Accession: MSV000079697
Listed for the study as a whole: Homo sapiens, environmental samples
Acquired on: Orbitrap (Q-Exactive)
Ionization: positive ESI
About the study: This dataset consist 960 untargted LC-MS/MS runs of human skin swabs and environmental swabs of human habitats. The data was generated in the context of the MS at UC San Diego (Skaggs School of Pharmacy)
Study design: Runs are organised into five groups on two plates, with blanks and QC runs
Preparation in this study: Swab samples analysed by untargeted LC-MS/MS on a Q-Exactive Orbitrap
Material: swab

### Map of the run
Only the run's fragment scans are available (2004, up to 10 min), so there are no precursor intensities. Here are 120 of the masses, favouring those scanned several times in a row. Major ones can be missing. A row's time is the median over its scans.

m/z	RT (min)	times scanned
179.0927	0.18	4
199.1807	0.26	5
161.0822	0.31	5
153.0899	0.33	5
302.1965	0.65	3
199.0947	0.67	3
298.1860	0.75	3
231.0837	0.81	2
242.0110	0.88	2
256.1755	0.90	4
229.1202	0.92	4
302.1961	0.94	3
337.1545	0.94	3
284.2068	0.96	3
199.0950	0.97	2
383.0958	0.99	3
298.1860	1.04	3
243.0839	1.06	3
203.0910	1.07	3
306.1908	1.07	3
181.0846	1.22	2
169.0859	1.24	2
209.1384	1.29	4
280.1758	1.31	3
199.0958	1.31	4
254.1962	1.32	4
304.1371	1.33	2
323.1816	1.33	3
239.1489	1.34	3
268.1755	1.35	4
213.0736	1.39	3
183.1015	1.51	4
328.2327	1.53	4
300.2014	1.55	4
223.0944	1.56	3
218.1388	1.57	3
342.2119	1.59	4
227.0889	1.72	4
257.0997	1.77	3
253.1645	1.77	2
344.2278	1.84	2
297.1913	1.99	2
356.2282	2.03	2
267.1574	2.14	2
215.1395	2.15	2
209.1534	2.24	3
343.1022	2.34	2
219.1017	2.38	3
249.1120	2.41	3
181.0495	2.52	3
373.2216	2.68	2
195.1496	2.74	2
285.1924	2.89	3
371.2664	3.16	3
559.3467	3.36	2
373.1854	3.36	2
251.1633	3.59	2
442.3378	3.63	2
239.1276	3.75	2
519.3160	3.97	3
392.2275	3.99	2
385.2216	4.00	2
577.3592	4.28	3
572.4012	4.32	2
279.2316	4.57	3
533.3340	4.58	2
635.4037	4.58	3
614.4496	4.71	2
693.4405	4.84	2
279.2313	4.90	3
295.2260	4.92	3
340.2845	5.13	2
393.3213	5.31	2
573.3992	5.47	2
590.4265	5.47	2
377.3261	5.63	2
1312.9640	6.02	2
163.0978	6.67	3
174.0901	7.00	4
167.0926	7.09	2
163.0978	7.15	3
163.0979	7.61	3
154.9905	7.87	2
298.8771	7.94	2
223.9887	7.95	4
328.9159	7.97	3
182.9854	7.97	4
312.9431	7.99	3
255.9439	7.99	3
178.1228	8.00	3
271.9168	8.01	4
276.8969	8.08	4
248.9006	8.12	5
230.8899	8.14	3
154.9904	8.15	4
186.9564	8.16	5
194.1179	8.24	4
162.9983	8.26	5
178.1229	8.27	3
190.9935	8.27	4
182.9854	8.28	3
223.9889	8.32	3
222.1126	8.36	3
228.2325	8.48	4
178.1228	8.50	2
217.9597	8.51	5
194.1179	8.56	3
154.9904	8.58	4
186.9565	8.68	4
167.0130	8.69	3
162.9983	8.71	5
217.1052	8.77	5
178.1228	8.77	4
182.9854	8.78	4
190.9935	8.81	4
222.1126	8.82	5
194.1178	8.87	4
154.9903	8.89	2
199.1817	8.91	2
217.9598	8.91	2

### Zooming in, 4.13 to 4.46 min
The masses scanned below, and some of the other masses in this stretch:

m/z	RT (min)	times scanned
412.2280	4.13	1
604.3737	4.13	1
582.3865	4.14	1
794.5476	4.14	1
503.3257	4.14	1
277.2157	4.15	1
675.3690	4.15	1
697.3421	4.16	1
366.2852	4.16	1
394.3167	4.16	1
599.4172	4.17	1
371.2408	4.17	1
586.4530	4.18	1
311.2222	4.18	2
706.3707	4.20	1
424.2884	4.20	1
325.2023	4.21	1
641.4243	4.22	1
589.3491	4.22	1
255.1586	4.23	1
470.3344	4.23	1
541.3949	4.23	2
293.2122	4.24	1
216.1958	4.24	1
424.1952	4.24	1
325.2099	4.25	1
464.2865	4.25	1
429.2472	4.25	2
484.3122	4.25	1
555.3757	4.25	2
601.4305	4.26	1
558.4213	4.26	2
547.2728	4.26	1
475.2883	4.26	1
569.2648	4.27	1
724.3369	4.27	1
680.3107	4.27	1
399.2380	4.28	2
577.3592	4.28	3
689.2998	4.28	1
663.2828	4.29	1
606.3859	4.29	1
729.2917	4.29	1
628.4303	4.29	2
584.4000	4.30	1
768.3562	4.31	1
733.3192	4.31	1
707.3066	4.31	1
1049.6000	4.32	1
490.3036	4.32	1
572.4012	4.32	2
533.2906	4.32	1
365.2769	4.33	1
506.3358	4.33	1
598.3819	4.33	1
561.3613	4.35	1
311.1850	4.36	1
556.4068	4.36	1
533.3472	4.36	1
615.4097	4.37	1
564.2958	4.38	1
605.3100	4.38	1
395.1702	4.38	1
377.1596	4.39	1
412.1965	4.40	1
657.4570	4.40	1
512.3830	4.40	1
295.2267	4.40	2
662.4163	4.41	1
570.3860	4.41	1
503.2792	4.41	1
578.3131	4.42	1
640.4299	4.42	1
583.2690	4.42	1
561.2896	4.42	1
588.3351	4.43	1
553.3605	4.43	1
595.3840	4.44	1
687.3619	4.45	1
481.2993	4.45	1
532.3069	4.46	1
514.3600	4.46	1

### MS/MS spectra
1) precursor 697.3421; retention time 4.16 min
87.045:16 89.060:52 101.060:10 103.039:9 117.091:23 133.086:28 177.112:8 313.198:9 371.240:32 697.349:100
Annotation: By mass alone: 103.039 C4H7O3+, 101.060 C5H9O2+, 89.060 C4H9O2+, 87.045 C4H7O2+. Commonly read as 89.060 (polyethylene glycol unit), though other structures fit.

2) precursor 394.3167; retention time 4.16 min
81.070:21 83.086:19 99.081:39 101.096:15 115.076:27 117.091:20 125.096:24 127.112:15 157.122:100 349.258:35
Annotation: Formula candidates: C20H44NO6+ 0.72. If C20H44NO6+: fragment formulas: 349.258 C18H37O6+, 157.122 C9H17O2+, 127.112 C8H15O+, 125.096 C8H13O+, 117.091 C6H13O2+, 115.076 C6H11O2+, 101.096 C6H13O+, 99.081 C6H11O+, 83.086 C6H11+, 81.070 C6H9+.

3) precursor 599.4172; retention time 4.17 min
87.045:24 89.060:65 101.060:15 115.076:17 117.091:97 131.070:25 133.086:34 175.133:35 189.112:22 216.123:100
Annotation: By mass alone: 101.060 C5H9O2+, 89.060 C4H9O2+, 87.045 C4H7O2+. Commonly read as 89.060 (polyethylene glycol unit), though other structures fit.

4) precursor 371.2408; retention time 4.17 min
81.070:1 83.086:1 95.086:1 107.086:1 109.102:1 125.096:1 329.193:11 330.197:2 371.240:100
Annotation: By mass alone: 109.102 C8H13+, 95.086 C7H11+, 83.086 C6H11+, 81.070 C6H9+. Formula candidates: C18H36NaO6+ 0.08.

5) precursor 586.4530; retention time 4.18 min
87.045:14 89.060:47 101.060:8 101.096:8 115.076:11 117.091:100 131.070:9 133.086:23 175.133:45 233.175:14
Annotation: C29H64NO10+; most likely C29H60O10 as [M+NH4]+. No structure assigned. Class: Organooxygen compounds. A better scan would help confirm this.
Structure candidates for C29H60O10 [M+NH4]+, most likely first:
  28% CCOCC(C)OCC(C)OCC(C)OCC(C)OCC(C)OCC(C)OCC(C)OCC(C)OCC(C)O
  22% CCOC(C)COC(C)COC(C)COC(C)COC(C)COC(C)COC(C)COC(C)COC(C)CO
  50% other
Fragment ions:
  233.175 C12H25O4+
  175.133 C9H19O3+
  131.070 C6H11O3+
  117.091 C6H13O2+
  115.076 C6H11O2+
  101.096 C6H13O+
  101.060 C5H9O2+
  89.060 C4H9O2+
  87.045 C4H7O2+

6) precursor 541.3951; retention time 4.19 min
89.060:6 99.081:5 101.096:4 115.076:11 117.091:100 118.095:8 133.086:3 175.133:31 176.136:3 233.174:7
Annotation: [M+H]+ of C27H56O10; best candidate, uncertain: PPG (9), CC(O)COC(C)COC(C)COC(C)COC(C)COC(C)COC(C)COC(C)COC(C)CO. Class: Organooxygen compounds.
Structure candidates for C27H56O10 [M+H]+, most likely first:
  67% PPG (9), CC(O)COC(C)COC(C)COC(C)COC(C)COC(C)COC(C)COC(C)COC(C)CO
  33% other
Fragment ions:
  233.174 C12H25O4+
  175.133 C9H19O3+
  117.091 C6H13O2+
  115.076 C6H11O2+
  101.096 C6H13O+
  99.081 C6H11O+
  89.060 C4H9O2+

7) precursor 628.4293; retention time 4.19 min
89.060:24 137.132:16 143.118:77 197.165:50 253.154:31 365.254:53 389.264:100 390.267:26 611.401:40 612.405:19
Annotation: By mass alone: 137.132 C10H17+, 89.060 C4H9O2+. Commonly read as 89.060 (polyethylene glycol unit), though other structures fit. Formula candidates: C36H58N3O6+ 0.22.

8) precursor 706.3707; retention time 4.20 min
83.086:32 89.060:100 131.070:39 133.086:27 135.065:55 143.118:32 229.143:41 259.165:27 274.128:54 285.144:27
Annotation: By mass alone: 89.060 C4H9O2+, 83.086 C6H11+. Commonly read as 89.060 (polyethylene glycol unit), though other structures fit.

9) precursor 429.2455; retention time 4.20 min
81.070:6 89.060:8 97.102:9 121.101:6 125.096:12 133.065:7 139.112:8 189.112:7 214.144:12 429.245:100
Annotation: By mass alone: 121.101 C9H13+, 97.102 C7H13+, 89.060 C4H9O2+, 81.070 C6H9+. Commonly read as 89.060 (polyethylene glycol unit), though other structures fit. Formula candidates: C17H37N2O10+ 0.11.

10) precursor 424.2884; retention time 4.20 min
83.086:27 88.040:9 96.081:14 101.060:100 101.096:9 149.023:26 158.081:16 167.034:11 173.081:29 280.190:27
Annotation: Tentative composition C20H42NO8+.
Fragment ions:
  173.081 C8H13O4+
  167.034 C8H7O4+
  158.081 C7H12NO3+
  149.023 C8H5O3+
  101.096 C6H13O+
  101.060 C5H9O2+
  83.086 C6H11+

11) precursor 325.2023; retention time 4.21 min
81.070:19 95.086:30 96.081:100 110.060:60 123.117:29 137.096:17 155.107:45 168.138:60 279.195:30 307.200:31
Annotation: Ion formula C18H29O5+; adduct and structure open. A better scan would help confirm this.
Fragment ions:
  279.195 C17H27O3+ loss of CH2O2
  155.107 C9H15O2+
  137.096 C9H13O+
  123.117 C9H15+
  95.086 C7H11+
  81.070 C6H9+

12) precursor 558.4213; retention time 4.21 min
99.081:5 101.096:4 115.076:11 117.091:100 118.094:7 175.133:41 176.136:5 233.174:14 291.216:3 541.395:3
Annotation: Elutes with scan 6, and together they fit one molecule, C27H56O10, as [M+H]+ there and [M+NH4]+ here. [M+NH4]+ of C27H56O10; best candidate, uncertain: PPG (9), CC(O)COC(C)COC(C)COC(C)COC(C)COC(C)COC(C)COC(C)COC(C)CO. Class: Organooxygen compounds.
Structure candidates for C27H56O10 [M+NH4]+, most likely first:
  67% PPG (9), CC(O)COC(C)COC(C)COC(C)COC(C)COC(C)COC(C)COC(C)COC(C)CO
  33% other
Fragment ions:
  233.174 C12H25O4+
  175.133 C9H19O3+
  117.091 C6H13O2+
  115.076 C6H11O2+
  101.096 C6H13O+
  99.081 C6H11O+

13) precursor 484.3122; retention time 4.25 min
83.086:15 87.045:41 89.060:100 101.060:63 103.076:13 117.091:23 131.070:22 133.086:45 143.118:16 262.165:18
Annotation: Tentative composition C22H46NO10+.
Fragment ions:
  262.165 C12H24NO5+
  131.070 C6H11O3+
  117.091 C6H13O2+
  103.076 C5H11O2+
  101.060 C5H9O2+
  89.060 C4H9O2+
  87.045 C4H7O2+
  83.086 C6H11+

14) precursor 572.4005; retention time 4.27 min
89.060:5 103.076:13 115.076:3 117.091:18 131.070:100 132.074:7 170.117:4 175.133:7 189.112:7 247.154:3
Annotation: C27H58NO11+; most likely C27H54O11 as [M+NH4]+. No structure assigned. Class: Organooxygen compounds.
Structure candidates for C27H54O11 [M+NH4]+, most likely first:
  21% CC(O)COC(C)COC(C)COC(C)COC(C)COC(C)COC(C)COC(C)COC(C)C(=O)O (in silico)
  6% CC(O)COC(C)COC(C)COC(C)C(=O)OC(C)COC(C)COC(C)COC(C)COC(C)CO
  4% CC(O)COC(C)COC(C)COC(C)COC(C)COC(C)COC(C)COC(C)COCCC(=O)O
  69% other
Fragment ions:
  189.112 C9H17O4+
  175.133 C9H19O3+
  131.070 C6H11O3+
  117.091 C6H13O2+
  103.076 C5H11O2+
  89.060 C4H9O2+

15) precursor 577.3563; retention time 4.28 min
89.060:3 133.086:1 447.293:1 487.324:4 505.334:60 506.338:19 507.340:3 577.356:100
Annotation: Elutes with scan 14, and the two masses fit one molecule, C27H54O11, as [M+NH4]+ there and [M+Na]+ here. The ion is then C27H54NaO11+.
Fragment ions:
  577.356 C27H54NaO11+ precursor
  505.334 C24H50NaO9+ loss of C3H4O2
  487.324 C24H48NaO8+ loss of C3H6O3
  89.060 C4H9O2+

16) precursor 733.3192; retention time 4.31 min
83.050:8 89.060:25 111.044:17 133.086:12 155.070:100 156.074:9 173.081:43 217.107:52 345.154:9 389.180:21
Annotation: By mass alone: 89.060 C4H9O2+, 83.050 C5H7O+. Commonly read as 89.060 (polyethylene glycol unit), though other structures fit. Formula candidates: C41H49O12+ 0.15.

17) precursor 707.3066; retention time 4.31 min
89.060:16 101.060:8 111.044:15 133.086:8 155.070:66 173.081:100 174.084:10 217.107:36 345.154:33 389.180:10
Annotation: By mass alone: 101.060 C5H9O2+, 89.060 C4H9O2+. Commonly read as 89.060 (polyethylene glycol unit), though other structures fit.

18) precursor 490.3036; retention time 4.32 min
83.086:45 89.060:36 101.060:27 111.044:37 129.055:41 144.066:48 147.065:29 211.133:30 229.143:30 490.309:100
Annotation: By mass alone: 144.066 C6H10NO3+, 101.060 C5H9O2+, 89.060 C4H9O2+, 83.086 C6H11+. Commonly read as 89.060 (polyethylene glycol unit), though other structures fit. Formula candidates: C24H44NO9+ 0.14.

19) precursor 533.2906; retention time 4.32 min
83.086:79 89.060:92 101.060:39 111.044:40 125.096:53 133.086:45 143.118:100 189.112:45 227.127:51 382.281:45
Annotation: By mass alone: 101.060 C5H9O2+, 89.060 C4H9O2+, 83.086 C6H11+. Commonly read as 89.060 (polyethylene glycol unit), though other structures fit.

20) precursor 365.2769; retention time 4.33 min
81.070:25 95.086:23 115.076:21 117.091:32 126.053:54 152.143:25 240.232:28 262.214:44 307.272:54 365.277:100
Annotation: [M+Na]+ of C19H38N2O3; a weak lead is Lauramidopropyl betaine, CCCCCCCCCCCC(=O)NCCC[N+](C)(C)CC(=O)[O-] or something close to it.
Fragment ions:
  365.277 C19H38N2NaO3+ precursor
  307.272 C17H36N2NaO+ loss of C2H2O2
  262.214 C15H29NNaO+
  240.232 C15H30NO+
  152.143 C10H18N+
  126.053 C4H9NNaO2+
  117.091 C6H13O2+
  115.076 C6H11O2+
  95.086 C7H11+
  81.070 C6H9+

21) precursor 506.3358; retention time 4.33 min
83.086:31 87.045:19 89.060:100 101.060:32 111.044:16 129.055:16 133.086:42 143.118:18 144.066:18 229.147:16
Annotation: By mass alone: 144.066 C6H10NO3+, 101.060 C5H9O2+, 89.060 C4H9O2+, 87.045 C4H7O2+, 83.086 C6H11+. Commonly read as 89.060 (polyethylene glycol unit), though other structures fit.

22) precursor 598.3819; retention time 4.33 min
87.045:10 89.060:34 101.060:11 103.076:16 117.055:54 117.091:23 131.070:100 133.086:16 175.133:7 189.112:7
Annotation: By mass alone: 117.055 C5H9O3+, 101.060 C5H9O2+, 89.060 C4H9O2+, 87.045 C4H7O2+. Commonly read as 89.060 (polyethylene glycol unit), though other structures fit. Formula candidates: C28H56NO12+ 0.17.

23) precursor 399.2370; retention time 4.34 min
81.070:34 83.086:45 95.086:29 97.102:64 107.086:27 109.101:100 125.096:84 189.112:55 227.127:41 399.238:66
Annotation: C21H35O7+; most likely C21H34O7 as [M+H]+. No structure assigned.
Fragment ions:
  399.238 C21H35O7+ precursor
  227.127 C12H19O4+
  189.112 C9H17O4+
  125.096 C8H13O+
  109.101 C8H13+
  107.086 C8H11+
  97.102 C7H13+
  95.086 C7H11+
  83.086 C6H11+
  81.070 C6H9+

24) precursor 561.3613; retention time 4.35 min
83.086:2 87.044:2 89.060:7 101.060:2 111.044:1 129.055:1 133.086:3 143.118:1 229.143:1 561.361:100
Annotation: C27H54NaO10+; most likely C27H54O10 as [M+Na]+. No structure assigned. Another ion of the same compound would help confirm this.
Fragment ions:
  561.361 C27H54NaO10+ precursor
  229.143 C12H21O4+
  129.055 C6H9O3+
  111.044 C6H7O2+
  101.060 C5H9O2+
  89.060 C4H9O2+
  87.044 C4H7O2+
  83.086 C6H11+

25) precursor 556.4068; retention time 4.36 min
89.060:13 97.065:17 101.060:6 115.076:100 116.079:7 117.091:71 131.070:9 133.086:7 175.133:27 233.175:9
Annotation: Elutes with scan 24, and together they fit one molecule, C27H54O10, as [M+Na]+ there and [M+NH4]+ here. The ion is then C27H58NO10+.
Fragment ions:
  233.175 C12H25O4+
  175.133 C9H19O3+
  131.070 C6H11O3+
  117.091 C6H13O2+
  115.076 C6H11O2+
  101.060 C5H9O2+
  97.065 C6H9O+
  89.060 C4H9O2+

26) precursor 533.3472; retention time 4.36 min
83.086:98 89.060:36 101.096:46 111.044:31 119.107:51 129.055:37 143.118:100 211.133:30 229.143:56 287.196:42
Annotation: By mass alone: 119.107 C6H15O2+, 101.096 C6H13O+, 89.060 C4H9O2+, 83.086 C6H11+. Commonly read as 89.060 (polyethylene glycol unit), though other structures fit.

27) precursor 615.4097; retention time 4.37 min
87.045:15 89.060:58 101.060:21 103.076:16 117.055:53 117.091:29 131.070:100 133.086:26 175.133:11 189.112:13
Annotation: Formula candidates: C33H59O10+ 0.64. If right, neutral C33H58O10, [M+H]+. If C33H59O10+: assigned ions: 189.112 C9H17O4+, 175.133 C9H19O3+, 131.070 C6H11O3+, 117.091 C6H13O2+, 117.055 C5H9O3+, 103.076 C5H11O2+, 101.060 C5H9O2+, 89.060 C4H9O2+, 87.045 C4H7O2+.

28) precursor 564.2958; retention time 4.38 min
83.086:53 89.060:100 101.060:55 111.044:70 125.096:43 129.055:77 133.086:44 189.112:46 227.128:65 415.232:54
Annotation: By mass alone: 101.060 C5H9O2+, 89.060 C4H9O2+, 83.086 C6H11+. Commonly read as 89.060 (polyethylene glycol unit), though other structures fit. Formula candidates: C33H42NO7+ 0.49.

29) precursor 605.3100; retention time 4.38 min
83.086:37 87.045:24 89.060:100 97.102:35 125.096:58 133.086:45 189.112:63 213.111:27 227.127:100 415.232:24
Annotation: By mass alone: 97.102 C7H13+, 89.060 C4H9O2+, 87.045 C4H7O2+, 83.086 C6H11+. Commonly read as 89.060 (polyethylene glycol unit), though other structures fit. Formula candidates: C36H45O8+ 0.48.

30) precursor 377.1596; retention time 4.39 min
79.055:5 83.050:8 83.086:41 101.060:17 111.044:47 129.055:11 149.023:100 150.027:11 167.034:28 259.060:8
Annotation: Ion formula C20H25O7+; adduct and structure open. Another ion of the same compound would help confirm this.
Fragment ions:
  259.060 C14H11O5+
  167.034 C8H7O4+
  149.023 C8H5O3+
  129.055 C6H9O3+
  111.044 C6H7O2+
  101.060 C5H9O2+
  83.086 C6H11+
  83.050 C5H7O+
  79.055 C6H7+

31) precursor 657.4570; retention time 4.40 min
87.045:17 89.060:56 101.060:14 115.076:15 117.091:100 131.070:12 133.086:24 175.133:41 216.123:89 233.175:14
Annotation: Tentative composition C34H66NaO10+. The call may need more than this one scan.
Structure candidates for C34H66O10 [M+Na]+, most likely first:
  41% CCCCCCCCCCCCCCCCCC(=O)OCCOCCOCCOCCOCCOCCOCCOC(C)=O
  59% other
Fragment ions:
  233.175 C12H25O4+
  175.133 C9H19O3+
  131.070 C6H11O3+
  117.091 C6H13O2+
  115.076 C6H11O2+
  101.060 C5H9O2+
  87.045 C4H7O2+

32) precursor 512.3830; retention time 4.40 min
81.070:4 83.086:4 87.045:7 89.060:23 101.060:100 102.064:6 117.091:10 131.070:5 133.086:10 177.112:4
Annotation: By mass alone: 101.060 C5H9O2+, 89.060 C4H9O2+, 87.045 C4H7O2+. Commonly read as 89.060 (polyethylene glycol unit), though other structures fit.

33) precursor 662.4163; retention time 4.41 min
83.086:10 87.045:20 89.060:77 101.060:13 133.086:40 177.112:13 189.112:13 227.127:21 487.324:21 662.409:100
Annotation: By mass alone: 101.060 C5H9O2+, 89.060 C4H9O2+, 87.045 C4H7O2+, 83.086 C6H11+. Commonly read as 89.060 (polyethylene glycol unit), though other structures fit.

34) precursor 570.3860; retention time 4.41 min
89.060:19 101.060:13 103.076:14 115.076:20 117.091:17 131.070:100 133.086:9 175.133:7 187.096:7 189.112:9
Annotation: Tentative composition C27H56NO11+.
Fragment ions:
  189.112 C9H17O4+
  187.096 C9H15O4+
  175.133 C9H19O3+
  131.070 C6H11O3+
  117.091 C6H13O2+
  115.076 C6H11O2+
  103.076 C5H11O2+
  101.060 C5H9O2+
  89.060 C4H9O2+

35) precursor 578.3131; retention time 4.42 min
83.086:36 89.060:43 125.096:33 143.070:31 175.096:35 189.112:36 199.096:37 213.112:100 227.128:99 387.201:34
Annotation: Tentative composition C27H48NO12+.
Fragment ions:
  387.201 C19H31O8+
  227.128 C12H19O4+
  213.112 C11H17O4+
  199.096 C10H15O4+
  189.112 C9H17O4+
  175.096 C8H15O4+
  143.070 C7H11O3+
  125.096 C8H13O+
  89.060 C4H9O2+
  83.086 C6H11+

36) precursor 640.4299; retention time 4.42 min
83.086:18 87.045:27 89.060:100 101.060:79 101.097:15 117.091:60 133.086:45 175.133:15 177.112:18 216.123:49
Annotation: By mass alone: 101.097 C6H13O+, 101.060 C5H9O2+, 89.060 C4H9O2+, 87.045 C4H7O2+, 83.086 C6H11+. Commonly read as 89.060 (polyethylene glycol unit), though other structures fit.

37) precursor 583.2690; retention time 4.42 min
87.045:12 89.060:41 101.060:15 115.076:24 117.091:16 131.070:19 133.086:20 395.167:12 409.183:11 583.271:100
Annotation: By mass alone: 101.060 C5H9O2+, 89.060 C4H9O2+, 87.045 C4H7O2+. Commonly read as 89.060 (polyethylene glycol unit), though other structures fit.

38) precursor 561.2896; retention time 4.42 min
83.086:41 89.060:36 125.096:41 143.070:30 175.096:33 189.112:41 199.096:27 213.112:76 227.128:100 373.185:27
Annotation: Tentative composition C27H45O12+.
Fragment ions:
  373.185 C18H29O8+
  227.128 C12H19O4+
  213.112 C11H17O4+
  199.096 C10H15O4+
  189.112 C9H17O4+
  175.096 C8H15O4+
  143.070 C7H11O3+
  125.096 C8H13O+
  89.060 C4H9O2+
  83.086 C6H11+

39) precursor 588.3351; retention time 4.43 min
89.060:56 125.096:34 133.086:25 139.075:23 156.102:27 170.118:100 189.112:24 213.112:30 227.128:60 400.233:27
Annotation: Tentative composition C29H50NO11+.
Fragment ions:
  400.233 C20H34NO7+
  227.128 C12H19O4+
  213.112 C11H17O4+
  189.112 C9H17O4+
  170.118 C9H16NO2+
  156.102 C8H14NO2+
  139.075 C8H11O2+
  125.096 C8H13O+
  89.060 C4H9O2+

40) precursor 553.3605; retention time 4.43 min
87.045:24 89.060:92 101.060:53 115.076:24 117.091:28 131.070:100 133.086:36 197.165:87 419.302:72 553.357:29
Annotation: By mass alone: 101.060 C5H9O2+, 89.060 C4H9O2+, 87.045 C4H7O2+. Commonly read as 89.060 (polyethylene glycol unit), though other structures fit. Formula candidates: C26H54N2O8P+ 0.08.

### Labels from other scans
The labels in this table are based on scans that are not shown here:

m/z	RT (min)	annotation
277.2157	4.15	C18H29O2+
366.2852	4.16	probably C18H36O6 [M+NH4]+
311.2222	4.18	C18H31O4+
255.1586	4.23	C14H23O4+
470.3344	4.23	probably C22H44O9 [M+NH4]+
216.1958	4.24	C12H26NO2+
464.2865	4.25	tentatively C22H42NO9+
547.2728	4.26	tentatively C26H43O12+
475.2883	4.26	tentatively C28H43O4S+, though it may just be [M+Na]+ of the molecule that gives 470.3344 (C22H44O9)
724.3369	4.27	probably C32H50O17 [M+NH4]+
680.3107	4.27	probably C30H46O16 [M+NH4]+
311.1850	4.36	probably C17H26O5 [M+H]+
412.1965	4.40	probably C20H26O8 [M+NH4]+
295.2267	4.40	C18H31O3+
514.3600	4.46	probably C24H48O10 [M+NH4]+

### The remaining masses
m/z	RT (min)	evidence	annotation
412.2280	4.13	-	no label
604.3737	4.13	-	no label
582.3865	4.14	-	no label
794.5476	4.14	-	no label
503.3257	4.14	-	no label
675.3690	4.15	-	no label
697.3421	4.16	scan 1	no label
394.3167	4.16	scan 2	no label
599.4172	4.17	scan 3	no label
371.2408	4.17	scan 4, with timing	probably [M+Na]+ of the molecule that gives 366.2852 (C18H36O6)
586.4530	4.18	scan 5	probably C29H60O10 [M+NH4]+
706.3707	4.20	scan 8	no label
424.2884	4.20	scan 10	tentatively C20H42NO8+
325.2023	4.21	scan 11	probably C18H29O5+
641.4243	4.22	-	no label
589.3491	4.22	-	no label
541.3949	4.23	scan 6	tentatively PPG (9), C27H56O10 [M+H]+, usually a lab contaminant
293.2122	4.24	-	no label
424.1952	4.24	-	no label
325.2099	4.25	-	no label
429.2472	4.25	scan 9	no label
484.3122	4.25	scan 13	tentatively C22H46NO10+
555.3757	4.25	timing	probably [M+H]+ of the molecule that gives 572.4012 (C27H54O11)
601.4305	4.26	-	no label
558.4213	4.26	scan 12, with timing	probably [M+NH4]+ of the molecule that gives 541.3949 (tentatively PPG (9)), usually a lab contaminant
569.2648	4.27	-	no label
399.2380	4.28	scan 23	probably C21H34O7 [M+H]+
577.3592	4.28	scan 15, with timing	probably [M+Na]+ of the molecule that gives 572.4012 (C27H54O11)
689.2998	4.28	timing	probably [M+H-H2O]+ of the molecule that gives 724.3369 (C32H50O17)
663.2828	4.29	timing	probably [M+H]+ of the molecule that gives 680.3107 (C30H46O16)
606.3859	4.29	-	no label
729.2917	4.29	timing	probably [M+Na]+ of the molecule that gives 724.3369 (C32H50O17)
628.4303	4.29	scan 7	no label
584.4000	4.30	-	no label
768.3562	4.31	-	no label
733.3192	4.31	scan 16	no label
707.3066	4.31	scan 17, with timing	probably [M+H]+ of the molecule that gives 724.3369 (C32H50O17)
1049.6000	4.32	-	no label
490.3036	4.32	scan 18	no label
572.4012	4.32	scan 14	probably C27H54O11 [M+NH4]+
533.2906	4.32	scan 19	no label
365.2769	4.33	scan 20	tentatively Lauramidopropyl betaine or an isomer, C19H38N2O3 [M+Na]+, usually a lab contaminant
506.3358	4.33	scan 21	no label
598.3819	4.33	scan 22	no label
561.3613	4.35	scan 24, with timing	probably [M+Na]+ of the molecule that gives 556.4068 (C27H54O10)
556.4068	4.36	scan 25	probably C27H54O10 [M+NH4]+
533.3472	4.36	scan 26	no label
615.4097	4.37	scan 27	no label
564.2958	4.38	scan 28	no label
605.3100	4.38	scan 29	no label
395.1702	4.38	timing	probably [M+H]+ of the molecule that gives 412.1965 (C20H26O8)
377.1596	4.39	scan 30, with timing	probably [M+H-H2O]+ of the molecule that gives 412.1965 (C20H26O8)
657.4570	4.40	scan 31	tentatively C34H66NaO10+
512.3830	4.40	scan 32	no label
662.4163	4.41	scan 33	no label
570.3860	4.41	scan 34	tentatively C27H56NO11+
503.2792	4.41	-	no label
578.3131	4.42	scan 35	tentatively C27H48NO12+
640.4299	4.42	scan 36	no label
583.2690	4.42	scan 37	no label
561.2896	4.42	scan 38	tentatively C27H45O12+
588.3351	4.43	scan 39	tentatively C29H50NO11+
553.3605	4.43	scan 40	no label
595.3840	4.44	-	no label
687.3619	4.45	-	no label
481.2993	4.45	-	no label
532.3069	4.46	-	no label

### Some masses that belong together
- At 4.16 min, 2 masses probably come from one molecule, C18H36O6: 366.2852 [M+NH4]+ and 371.2408 [M+Na]+.
- At 4.23 min, 2 masses probably come from one molecule, tentatively PPG (9) (C27H56O10), usually a lab contaminant: 541.3949 [M+H]+ and 558.4213 [M+NH4]+.
- At 4.27 min, 4 masses probably come from one molecule, C32H50O17: 724.3369 [M+NH4]+, 707.3066 [M+H]+, 729.2917 [M+Na]+ and 689.2998 [M+H-H2O]+.
- At 4.27 min, 2 masses probably come from one molecule, C30H46O16: 680.3107 [M+NH4]+ and 663.2828 [M+H]+.
- At 4.32 min, 3 masses probably come from one molecule, C27H54O11: 572.4012 [M+NH4]+, 555.3757 [M+H]+ and 577.3592 [M+Na]+.
- At 4.36 min, 2 masses probably come from one molecule, C27H54O10: 556.4068 [M+NH4]+ and 561.3613 [M+Na]+.
- At 4.40 min, 3 masses probably come from one molecule, C20H26O8: 412.1965 [M+NH4]+, 395.1702 [M+H]+ and 377.1596 [M+H-H2O]+.